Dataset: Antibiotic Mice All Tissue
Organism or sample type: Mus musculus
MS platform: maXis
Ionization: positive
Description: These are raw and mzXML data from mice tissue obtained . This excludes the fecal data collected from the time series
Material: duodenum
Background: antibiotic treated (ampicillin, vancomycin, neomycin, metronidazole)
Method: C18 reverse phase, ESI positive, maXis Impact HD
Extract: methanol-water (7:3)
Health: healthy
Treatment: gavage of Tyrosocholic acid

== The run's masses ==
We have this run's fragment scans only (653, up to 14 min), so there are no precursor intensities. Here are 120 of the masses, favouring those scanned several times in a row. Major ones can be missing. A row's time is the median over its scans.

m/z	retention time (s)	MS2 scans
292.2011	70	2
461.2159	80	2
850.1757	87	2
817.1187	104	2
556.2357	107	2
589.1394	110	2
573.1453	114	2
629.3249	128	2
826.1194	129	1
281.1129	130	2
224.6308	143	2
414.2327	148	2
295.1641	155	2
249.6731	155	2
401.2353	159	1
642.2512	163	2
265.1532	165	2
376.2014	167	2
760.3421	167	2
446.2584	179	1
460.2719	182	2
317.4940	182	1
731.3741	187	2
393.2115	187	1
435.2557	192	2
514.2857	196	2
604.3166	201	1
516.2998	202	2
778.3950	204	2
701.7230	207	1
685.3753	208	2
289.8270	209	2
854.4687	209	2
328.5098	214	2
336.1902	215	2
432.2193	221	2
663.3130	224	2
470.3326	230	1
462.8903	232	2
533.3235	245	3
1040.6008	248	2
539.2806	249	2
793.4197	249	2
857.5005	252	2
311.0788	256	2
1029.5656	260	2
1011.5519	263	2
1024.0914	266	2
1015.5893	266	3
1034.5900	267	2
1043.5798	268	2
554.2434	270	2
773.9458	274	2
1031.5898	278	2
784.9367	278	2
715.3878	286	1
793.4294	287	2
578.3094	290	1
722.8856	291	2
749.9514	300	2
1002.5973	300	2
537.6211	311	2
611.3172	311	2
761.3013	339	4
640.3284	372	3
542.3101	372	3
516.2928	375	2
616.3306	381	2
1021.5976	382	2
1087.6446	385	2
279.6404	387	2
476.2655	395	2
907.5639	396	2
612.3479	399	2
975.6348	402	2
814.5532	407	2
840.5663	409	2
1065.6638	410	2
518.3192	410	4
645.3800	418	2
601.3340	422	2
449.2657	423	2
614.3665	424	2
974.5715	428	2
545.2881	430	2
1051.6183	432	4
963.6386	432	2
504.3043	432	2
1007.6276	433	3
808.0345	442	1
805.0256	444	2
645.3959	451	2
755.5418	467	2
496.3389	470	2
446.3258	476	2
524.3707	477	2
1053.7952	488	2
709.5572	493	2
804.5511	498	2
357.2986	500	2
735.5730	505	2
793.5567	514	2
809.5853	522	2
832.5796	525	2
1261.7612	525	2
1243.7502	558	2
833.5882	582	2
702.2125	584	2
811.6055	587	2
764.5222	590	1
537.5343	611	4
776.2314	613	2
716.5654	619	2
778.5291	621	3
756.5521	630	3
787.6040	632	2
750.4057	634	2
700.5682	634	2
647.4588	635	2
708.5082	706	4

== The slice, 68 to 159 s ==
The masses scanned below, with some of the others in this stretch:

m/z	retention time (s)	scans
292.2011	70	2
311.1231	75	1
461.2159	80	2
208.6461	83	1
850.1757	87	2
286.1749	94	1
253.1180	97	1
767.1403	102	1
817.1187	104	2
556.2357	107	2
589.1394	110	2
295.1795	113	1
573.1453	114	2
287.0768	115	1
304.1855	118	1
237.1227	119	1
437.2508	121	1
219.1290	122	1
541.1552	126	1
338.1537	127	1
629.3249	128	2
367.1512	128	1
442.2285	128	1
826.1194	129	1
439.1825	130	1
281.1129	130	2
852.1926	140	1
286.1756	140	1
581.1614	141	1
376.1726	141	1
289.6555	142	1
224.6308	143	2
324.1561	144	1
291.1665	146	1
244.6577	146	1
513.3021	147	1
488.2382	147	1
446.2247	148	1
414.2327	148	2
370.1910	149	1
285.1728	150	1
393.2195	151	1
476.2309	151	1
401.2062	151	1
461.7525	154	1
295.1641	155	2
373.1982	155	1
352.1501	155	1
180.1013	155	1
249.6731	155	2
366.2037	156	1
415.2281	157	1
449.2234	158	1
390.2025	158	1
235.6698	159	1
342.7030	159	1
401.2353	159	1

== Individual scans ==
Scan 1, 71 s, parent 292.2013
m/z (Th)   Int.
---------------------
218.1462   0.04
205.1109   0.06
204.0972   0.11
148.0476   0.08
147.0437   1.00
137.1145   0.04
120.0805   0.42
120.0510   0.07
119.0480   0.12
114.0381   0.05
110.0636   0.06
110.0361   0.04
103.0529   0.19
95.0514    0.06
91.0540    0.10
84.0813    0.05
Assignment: C16H26N3O2+; most likely C16H25N3O2 as [M+H]+. No structure assigned.
Assigned peaks: 84.0813 C5H10N+ | 91.0540 C7H7+ | 103.0529 C8H7+ | 119.0480 C8H7O+ | 120.0805 C8H10N+ | 147.0437 C9H7O2+
Ranked candidates for C16H25N3O2 [M+H]+: p-Coumaroyl spermidine, NCCCNCCCCNC(=O)C=Cc1ccc(O)cc1: 0.27 | NCCCCNCCCNC(=O)C=Cc1ccc(O)cc1 (in silico): 0.09 | something else: 0.64

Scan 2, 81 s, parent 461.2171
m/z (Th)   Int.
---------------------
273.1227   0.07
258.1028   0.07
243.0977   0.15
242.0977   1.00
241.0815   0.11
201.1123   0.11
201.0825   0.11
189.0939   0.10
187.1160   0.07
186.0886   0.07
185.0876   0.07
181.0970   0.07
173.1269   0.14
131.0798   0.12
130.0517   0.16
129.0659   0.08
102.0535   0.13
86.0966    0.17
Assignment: Low-mass fragments fit 131.0798 C5H11N2O2+, 102.0535 C4H8NO2+, 86.0966 C5H12N+.

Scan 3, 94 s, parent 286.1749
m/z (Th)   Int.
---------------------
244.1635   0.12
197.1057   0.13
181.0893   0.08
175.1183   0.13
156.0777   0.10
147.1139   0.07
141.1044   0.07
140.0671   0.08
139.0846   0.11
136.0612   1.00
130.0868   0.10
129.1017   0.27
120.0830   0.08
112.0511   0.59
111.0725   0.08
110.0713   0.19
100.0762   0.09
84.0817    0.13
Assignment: Neutral losses: C2H2O to 244.1635. Low-mass fragments fit 130.0868 C6H12NO2+, 100.0762 C5H10NO+.

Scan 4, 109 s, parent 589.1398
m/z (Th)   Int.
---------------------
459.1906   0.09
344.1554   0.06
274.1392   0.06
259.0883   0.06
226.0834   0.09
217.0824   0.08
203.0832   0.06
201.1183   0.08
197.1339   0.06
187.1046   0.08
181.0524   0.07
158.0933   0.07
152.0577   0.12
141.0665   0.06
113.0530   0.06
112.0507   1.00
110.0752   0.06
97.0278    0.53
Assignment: [M+H]+ of C19H25N8O12P; a weak lead is Nc1ccn(C2OC(COP(=O)(O)OCC3OC(n4cnc5c(=O)[nH]c(N)nc54)C(O)C3O)C(O)C2O)c(=O)n1 or something close to it.
Assigned peaks: 97.0278 C5H5O2+ | 203.0832 C9H16O3P+ | 344.1554 C13H22N5O6+

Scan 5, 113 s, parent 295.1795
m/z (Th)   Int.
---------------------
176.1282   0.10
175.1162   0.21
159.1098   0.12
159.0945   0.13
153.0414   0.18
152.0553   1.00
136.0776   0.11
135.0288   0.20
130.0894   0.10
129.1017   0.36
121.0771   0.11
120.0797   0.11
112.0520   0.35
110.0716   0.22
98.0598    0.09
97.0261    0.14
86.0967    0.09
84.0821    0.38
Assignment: Low-mass fragments fit 86.0967 C5H12N+.

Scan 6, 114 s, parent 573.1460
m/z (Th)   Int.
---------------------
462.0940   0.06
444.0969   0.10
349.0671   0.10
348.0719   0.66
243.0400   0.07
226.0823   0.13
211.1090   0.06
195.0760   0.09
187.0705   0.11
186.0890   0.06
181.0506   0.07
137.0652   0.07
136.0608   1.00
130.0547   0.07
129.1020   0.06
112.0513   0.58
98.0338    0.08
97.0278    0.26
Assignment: C19H26N8O11P+; most likely C19H25N8O11P as [M+H]+. No structure assigned.
Assigned peaks: 97.0278 C5H5O2+ | 462.0940 C17H17N7O7P+
Ranked candidates for C19H25N8O11P [M+H]+: CpA, Nc1ccn(C2OC(CO)C(OP(=O)(O)OCC3OC(n4cnc5c(N)ncnc54)C(O)C3O)C2O)c(=O)n1: 0.20 | Nc1ccn(C2OC(CO)C(O)C2OP(=O)(O)OCC2OC(n3cnc4c(N)ncnc43)C(O)C2O)c(=O)n1: 0.16 | Nc1ccn(C2OC(COP(=O)(O)OC3C(CO)OC(n4cnc5c(N)ncnc54)C3O)C(O)C2O)c(=O)n1: 0.14 | Nc1ccn(C2OC(COP(=O)(O)OC3C(O)C(CO)OC3n3cnc4c(N)ncnc43)C(O)C2O)c(=O)n1: 0.08 | Nc1ccn(C2OC(COP(=O)(O)OCC3OC(n4cnc5c(N)ncnc54)C(O)C3O)C(O)C2O)c(=O)n1: 0.04 | something else: 0.38

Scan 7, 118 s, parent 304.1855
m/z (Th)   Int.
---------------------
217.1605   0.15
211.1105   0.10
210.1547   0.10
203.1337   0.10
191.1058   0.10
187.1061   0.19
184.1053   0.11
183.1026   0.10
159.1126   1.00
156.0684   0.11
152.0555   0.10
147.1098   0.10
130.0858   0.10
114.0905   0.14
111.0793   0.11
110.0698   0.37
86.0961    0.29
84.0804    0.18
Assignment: Candidate ion formulas, none certain: C13H26N3O5+ 0.12. Low-mass fragments fit 86.0961 C5H12N+, 84.0804 C5H10N+.

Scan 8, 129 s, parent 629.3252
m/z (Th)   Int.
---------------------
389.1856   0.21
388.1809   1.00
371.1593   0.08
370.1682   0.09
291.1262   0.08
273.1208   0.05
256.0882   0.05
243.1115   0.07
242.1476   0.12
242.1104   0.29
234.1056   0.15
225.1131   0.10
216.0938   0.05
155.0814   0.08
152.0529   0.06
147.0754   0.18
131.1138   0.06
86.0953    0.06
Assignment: C26H45N8O10+; most likely C26H44N8O10 as [M+H]+. No structure assigned.
Assigned peaks: 86.0953 C5H12N+ | 147.0754 C5H11N2O3+ | 155.0814 C7H11N2O2+ | 225.1131 C13H13N4+ | 256.0882 C5H14N5O7+ | 371.1593 C9H23N8O8+ | 388.1809 C15H26N5O7+

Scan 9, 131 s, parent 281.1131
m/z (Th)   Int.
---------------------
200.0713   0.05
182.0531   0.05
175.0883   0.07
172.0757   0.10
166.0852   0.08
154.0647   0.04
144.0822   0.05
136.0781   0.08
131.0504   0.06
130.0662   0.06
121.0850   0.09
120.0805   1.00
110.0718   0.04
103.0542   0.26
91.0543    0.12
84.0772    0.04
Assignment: Asp-Phe, NC(CC(=O)O)C(=O)NC(Cc1ccccc1)C(=O)O or a close isomer (C13H16N2O5, [M+H]+). Likely class: Carboxylic acids and derivatives.
Assigned peaks: 91.0543 C7H7+ | 103.0542 C8H7+ | 120.0805 C8H10N+ | 154.0647 C11H8N+ | 166.0852 C9H12NO2+ | 172.0757 C11H10NO+ | 200.0713 C12H10NO2+

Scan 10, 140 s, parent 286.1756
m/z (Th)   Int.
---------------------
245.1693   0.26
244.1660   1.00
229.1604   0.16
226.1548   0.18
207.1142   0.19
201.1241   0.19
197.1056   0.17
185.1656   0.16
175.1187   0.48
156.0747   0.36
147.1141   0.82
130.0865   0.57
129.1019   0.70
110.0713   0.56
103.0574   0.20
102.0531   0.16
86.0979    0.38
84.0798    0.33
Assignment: Neutral losses: C2H2O to 244.1660, C2H4O2 to 226.1548. Low-mass fragments fit 130.0865 C6H12NO2+, 84.0798 C5H10N+.

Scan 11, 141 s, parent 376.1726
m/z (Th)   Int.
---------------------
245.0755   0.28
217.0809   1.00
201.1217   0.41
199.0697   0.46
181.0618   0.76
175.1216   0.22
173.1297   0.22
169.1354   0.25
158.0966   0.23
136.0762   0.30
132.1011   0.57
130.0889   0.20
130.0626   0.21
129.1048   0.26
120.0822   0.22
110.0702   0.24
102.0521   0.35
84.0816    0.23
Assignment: Low-mass fragments fit 158.0966 C11H12N+, 136.0762 C8H10NO+, 84.0816 C5H10N+.

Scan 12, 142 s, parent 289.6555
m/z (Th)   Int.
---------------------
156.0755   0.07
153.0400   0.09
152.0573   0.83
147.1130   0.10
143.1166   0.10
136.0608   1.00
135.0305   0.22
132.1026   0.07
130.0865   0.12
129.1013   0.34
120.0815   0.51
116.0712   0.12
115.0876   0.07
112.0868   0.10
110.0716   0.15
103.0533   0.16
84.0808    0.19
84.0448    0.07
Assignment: Low-mass fragments fit 84.0808 C5H10N+, 84.0448 C4H6NO+.

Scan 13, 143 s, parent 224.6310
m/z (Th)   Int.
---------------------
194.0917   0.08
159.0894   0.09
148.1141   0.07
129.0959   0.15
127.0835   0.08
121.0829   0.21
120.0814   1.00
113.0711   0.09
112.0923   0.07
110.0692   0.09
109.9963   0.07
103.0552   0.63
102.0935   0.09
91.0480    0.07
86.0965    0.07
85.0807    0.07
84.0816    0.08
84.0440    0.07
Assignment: No confident match or formula.

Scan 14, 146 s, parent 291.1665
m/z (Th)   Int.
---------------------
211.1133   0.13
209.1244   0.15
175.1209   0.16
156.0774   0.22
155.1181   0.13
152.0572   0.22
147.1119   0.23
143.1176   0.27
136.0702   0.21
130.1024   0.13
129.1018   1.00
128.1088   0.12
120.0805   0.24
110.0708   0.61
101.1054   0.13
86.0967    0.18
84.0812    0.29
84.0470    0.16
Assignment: Low-mass fragments fit 155.1181 C8H15N2O+, 147.1119 C6H15N2O2+, 120.0805 C8H10N+, 86.0967 C5H12N+, 84.0812 C5H10N+.

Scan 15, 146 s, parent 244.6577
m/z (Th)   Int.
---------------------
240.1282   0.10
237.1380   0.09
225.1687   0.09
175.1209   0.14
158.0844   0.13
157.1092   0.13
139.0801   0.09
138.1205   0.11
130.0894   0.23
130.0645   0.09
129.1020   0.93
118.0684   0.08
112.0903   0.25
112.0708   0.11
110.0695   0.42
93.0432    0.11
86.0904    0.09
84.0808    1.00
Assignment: Unassigned.

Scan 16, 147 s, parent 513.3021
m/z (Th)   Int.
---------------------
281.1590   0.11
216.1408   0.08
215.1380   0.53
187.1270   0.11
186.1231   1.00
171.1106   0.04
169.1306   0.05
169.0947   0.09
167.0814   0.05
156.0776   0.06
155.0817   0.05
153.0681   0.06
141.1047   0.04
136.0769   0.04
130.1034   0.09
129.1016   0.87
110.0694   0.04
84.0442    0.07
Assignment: C23H41N6O7+; most likely C23H40N6O7 as [M+H]+. No structure assigned.
Assigned peaks: 84.0442 C4H6NO+ | 153.0681 C12H9+ | 155.0817 C7H11N2O2+ | 167.0814 C8H11N2O2+ | 186.1231 C8H16N3O2+ | 215.1380 C10H19N2O3+
Ranked candidates for C23H40N6O7 [M+H]+: CC(=O)NC(C)C(=O)NCC(=O)NC(CCCCN)C(=O)N1CCCC1C(=O)NC(C(=O)O)C(C)C (in silico): 0.13 | something else: 0.87

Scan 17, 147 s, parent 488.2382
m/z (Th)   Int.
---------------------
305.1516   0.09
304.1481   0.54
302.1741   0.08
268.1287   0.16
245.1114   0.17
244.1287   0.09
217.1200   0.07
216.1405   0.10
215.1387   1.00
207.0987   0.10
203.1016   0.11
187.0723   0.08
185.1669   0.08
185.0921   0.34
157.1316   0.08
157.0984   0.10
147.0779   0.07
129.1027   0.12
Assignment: Candidate ion formulas, none certain: C25H34N3O7+ 0.14.

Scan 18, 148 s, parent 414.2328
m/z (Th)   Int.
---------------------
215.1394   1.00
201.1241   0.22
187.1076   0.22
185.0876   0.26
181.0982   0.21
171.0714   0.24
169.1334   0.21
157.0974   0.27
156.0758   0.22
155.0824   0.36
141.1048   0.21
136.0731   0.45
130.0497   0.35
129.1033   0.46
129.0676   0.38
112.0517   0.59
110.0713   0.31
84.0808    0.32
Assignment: C18H32N5O6+; most likely C18H31N5O6 as [M+H]+. No structure assigned. This scan alone may not settle the call.
Assigned peaks: 84.0808 C5H10N+ | 110.0713 C5H8N3+ | 130.0497 C5H8NO3+ | 156.0758 C6H10N3O2+ | 157.0974 C7H13N2O2+ | 169.1334 C9H17N2O+ | 187.1076 C8H15N2O3+ | 201.1241 C9H17N2O3+ | 215.1394 C10H19N2O3+

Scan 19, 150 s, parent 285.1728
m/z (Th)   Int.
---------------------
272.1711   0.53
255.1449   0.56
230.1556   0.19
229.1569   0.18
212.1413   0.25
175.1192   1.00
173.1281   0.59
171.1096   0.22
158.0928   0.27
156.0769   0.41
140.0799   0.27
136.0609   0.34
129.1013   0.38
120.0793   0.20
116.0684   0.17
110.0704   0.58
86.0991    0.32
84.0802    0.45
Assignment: Low-mass fragments fit 84.0802 C5H10N+.

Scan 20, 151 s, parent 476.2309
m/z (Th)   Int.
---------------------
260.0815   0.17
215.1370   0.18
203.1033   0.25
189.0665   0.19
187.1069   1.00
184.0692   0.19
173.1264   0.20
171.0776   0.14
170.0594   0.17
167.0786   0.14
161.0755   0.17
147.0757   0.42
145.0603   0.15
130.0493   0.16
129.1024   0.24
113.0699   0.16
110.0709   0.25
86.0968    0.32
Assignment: Low-mass fragments fit 130.0493 C5H8NO3+, 86.0968 C5H12N+.

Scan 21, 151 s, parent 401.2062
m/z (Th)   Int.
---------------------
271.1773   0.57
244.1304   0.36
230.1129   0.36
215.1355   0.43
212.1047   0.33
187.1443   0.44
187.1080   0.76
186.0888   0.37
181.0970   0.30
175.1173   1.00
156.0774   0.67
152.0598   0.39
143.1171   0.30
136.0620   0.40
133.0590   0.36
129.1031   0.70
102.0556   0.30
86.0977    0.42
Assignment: Low-mass fragments fit 102.0556 C4H8NO2+.

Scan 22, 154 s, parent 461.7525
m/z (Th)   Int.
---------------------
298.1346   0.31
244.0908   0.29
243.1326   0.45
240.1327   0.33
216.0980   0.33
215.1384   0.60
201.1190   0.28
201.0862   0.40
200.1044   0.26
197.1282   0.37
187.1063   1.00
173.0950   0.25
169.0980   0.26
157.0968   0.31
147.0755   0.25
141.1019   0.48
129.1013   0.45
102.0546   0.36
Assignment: Low-mass fragments fit 147.0755 C5H11N2O3+, 102.0546 C4H8NO2+.

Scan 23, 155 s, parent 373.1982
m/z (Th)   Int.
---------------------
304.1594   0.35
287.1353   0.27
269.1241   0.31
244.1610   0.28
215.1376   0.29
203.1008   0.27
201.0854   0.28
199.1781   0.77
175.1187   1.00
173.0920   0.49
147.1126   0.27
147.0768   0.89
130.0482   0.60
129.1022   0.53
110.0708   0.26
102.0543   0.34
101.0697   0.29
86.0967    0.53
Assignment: Candidate ion formulas, none certain: C18H25N6O3+ 0.08. Low-mass fragments fit 102.0543 C4H8NO2+, 101.0697 C4H9N2O+, 86.0967 C5H12N+.

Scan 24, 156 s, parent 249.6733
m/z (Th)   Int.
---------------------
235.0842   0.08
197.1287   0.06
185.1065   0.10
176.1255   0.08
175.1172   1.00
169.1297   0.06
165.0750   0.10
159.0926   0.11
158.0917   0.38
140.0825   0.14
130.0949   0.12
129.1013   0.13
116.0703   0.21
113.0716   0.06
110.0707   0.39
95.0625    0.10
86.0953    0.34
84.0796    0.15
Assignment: Not annotated.

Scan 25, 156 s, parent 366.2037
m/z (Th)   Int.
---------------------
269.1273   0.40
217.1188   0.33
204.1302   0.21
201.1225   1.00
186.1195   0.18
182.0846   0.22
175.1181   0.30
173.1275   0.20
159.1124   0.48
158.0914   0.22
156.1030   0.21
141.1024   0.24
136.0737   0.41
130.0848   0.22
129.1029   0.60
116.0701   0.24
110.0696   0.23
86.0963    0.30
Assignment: Ion formula probably C18H28N3O5+. This scan alone may not settle the call.
Assigned peaks: 86.0963 C5H12N+ | 116.0701 C5H10NO2+ | 130.0848 C6H12NO2+ | 141.1024 C7H13N2O+ | 158.0914 C6H12N3O2+ | 159.1124 C7H15N2O2+ | 173.1275 C8H17N2O2+ | 201.1225 C9H17N2O3+ | 217.1188 C9H17N2O4+ | 269.1273 C16H17N2O2+

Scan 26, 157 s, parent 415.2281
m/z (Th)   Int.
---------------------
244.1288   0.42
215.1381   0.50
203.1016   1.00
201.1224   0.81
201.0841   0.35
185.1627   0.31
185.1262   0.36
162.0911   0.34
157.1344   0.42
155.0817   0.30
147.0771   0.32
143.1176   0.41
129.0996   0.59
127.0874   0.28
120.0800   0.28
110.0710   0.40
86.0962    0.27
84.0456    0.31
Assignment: Low-mass fragments fit 120.0800 C8H10N+, 86.0962 C5H12N+.

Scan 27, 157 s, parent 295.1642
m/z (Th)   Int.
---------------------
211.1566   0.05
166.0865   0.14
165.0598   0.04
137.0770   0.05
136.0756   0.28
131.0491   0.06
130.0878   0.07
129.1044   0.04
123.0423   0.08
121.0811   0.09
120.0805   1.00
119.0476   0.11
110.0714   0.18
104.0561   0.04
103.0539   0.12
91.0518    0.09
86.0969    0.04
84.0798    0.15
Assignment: Likely H-Leu-Tyr-OH, CC(C)CC(N)C(=O)NC(Cc1ccc(O)cc1)C(=O)O or a close isomer (C15H22N2O4, [M+H]+). Likely class: Carboxylic acids and derivatives.
Assigned peaks: 84.0798 C5H10N+ | 86.0969 C5H12N+ | 103.0539 C8H7+ | 119.0476 C8H7O+ | 120.0805 C8H10N+ | 131.0491 C9H7O+ | 136.0756 C8H10NO+ | 166.0865 C9H12NO2+
Ranked candidates for C15H22N2O4 [M+H]+: H-Leu-Tyr-OH, CC(C)CC(N)C(=O)NC(Cc1ccc(O)cc1)C(=O)O: 0.11 | 2-(6-aminohexanoylamino)-3-(4-hydroxyphenyl)propanoic acid, NCCCCCC(=O)NC(Cc1ccc(O)cc1)C(=O)O: 0.05 | something else: 0.84

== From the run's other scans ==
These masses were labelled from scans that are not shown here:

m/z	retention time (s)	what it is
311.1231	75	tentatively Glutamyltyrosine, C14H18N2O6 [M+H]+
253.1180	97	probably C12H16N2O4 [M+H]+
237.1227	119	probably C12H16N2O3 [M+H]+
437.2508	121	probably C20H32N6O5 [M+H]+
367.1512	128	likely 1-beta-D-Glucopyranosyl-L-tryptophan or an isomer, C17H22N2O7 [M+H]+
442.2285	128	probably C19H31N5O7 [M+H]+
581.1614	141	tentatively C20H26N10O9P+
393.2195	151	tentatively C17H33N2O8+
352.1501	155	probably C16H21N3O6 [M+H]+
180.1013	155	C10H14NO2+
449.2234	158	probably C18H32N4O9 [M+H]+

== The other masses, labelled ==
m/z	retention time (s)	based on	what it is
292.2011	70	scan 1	probably C16H25N3O2 [M+H]+
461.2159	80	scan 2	unknown
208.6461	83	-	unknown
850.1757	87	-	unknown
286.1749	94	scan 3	unknown
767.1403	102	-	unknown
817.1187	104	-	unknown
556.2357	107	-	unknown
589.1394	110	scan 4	tentatively Nc1ccn(C2OC(COP(=O)(O)OCC3OC(n4cnc5c(=O)[nH]c(N)nc54)C(O)C3O)C(O)C2O)c(=O)n1 or an isomer, C19H25N8O12P [M+H]+
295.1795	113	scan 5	unknown
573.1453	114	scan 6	probably C19H25N8O11P [M+H]+
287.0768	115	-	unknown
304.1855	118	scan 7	unknown
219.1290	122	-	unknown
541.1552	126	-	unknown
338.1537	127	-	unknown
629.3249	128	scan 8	probably C26H44N8O10 [M+H]+
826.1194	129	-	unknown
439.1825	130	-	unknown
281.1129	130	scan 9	Asp-Phe or an isomer, C13H16N2O5 [M+H]+
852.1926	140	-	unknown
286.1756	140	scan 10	unknown
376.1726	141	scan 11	unknown
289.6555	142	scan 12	unknown
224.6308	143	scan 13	unknown
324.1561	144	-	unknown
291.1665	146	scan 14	unknown
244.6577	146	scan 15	unknown
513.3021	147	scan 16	probably C23H40N6O7 [M+H]+
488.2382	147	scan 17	unknown
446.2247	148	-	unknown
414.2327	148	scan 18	probably C18H31N5O6 [M+H]+
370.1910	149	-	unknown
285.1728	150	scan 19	unknown
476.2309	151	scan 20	unknown
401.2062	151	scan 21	unknown
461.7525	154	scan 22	unknown
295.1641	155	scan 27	likely H-Leu-Tyr-OH or an isomer, C15H22N2O4 [M+H]+
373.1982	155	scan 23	unknown
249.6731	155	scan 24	unknown
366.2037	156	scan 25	tentatively C18H28N3O5+
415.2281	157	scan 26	unknown
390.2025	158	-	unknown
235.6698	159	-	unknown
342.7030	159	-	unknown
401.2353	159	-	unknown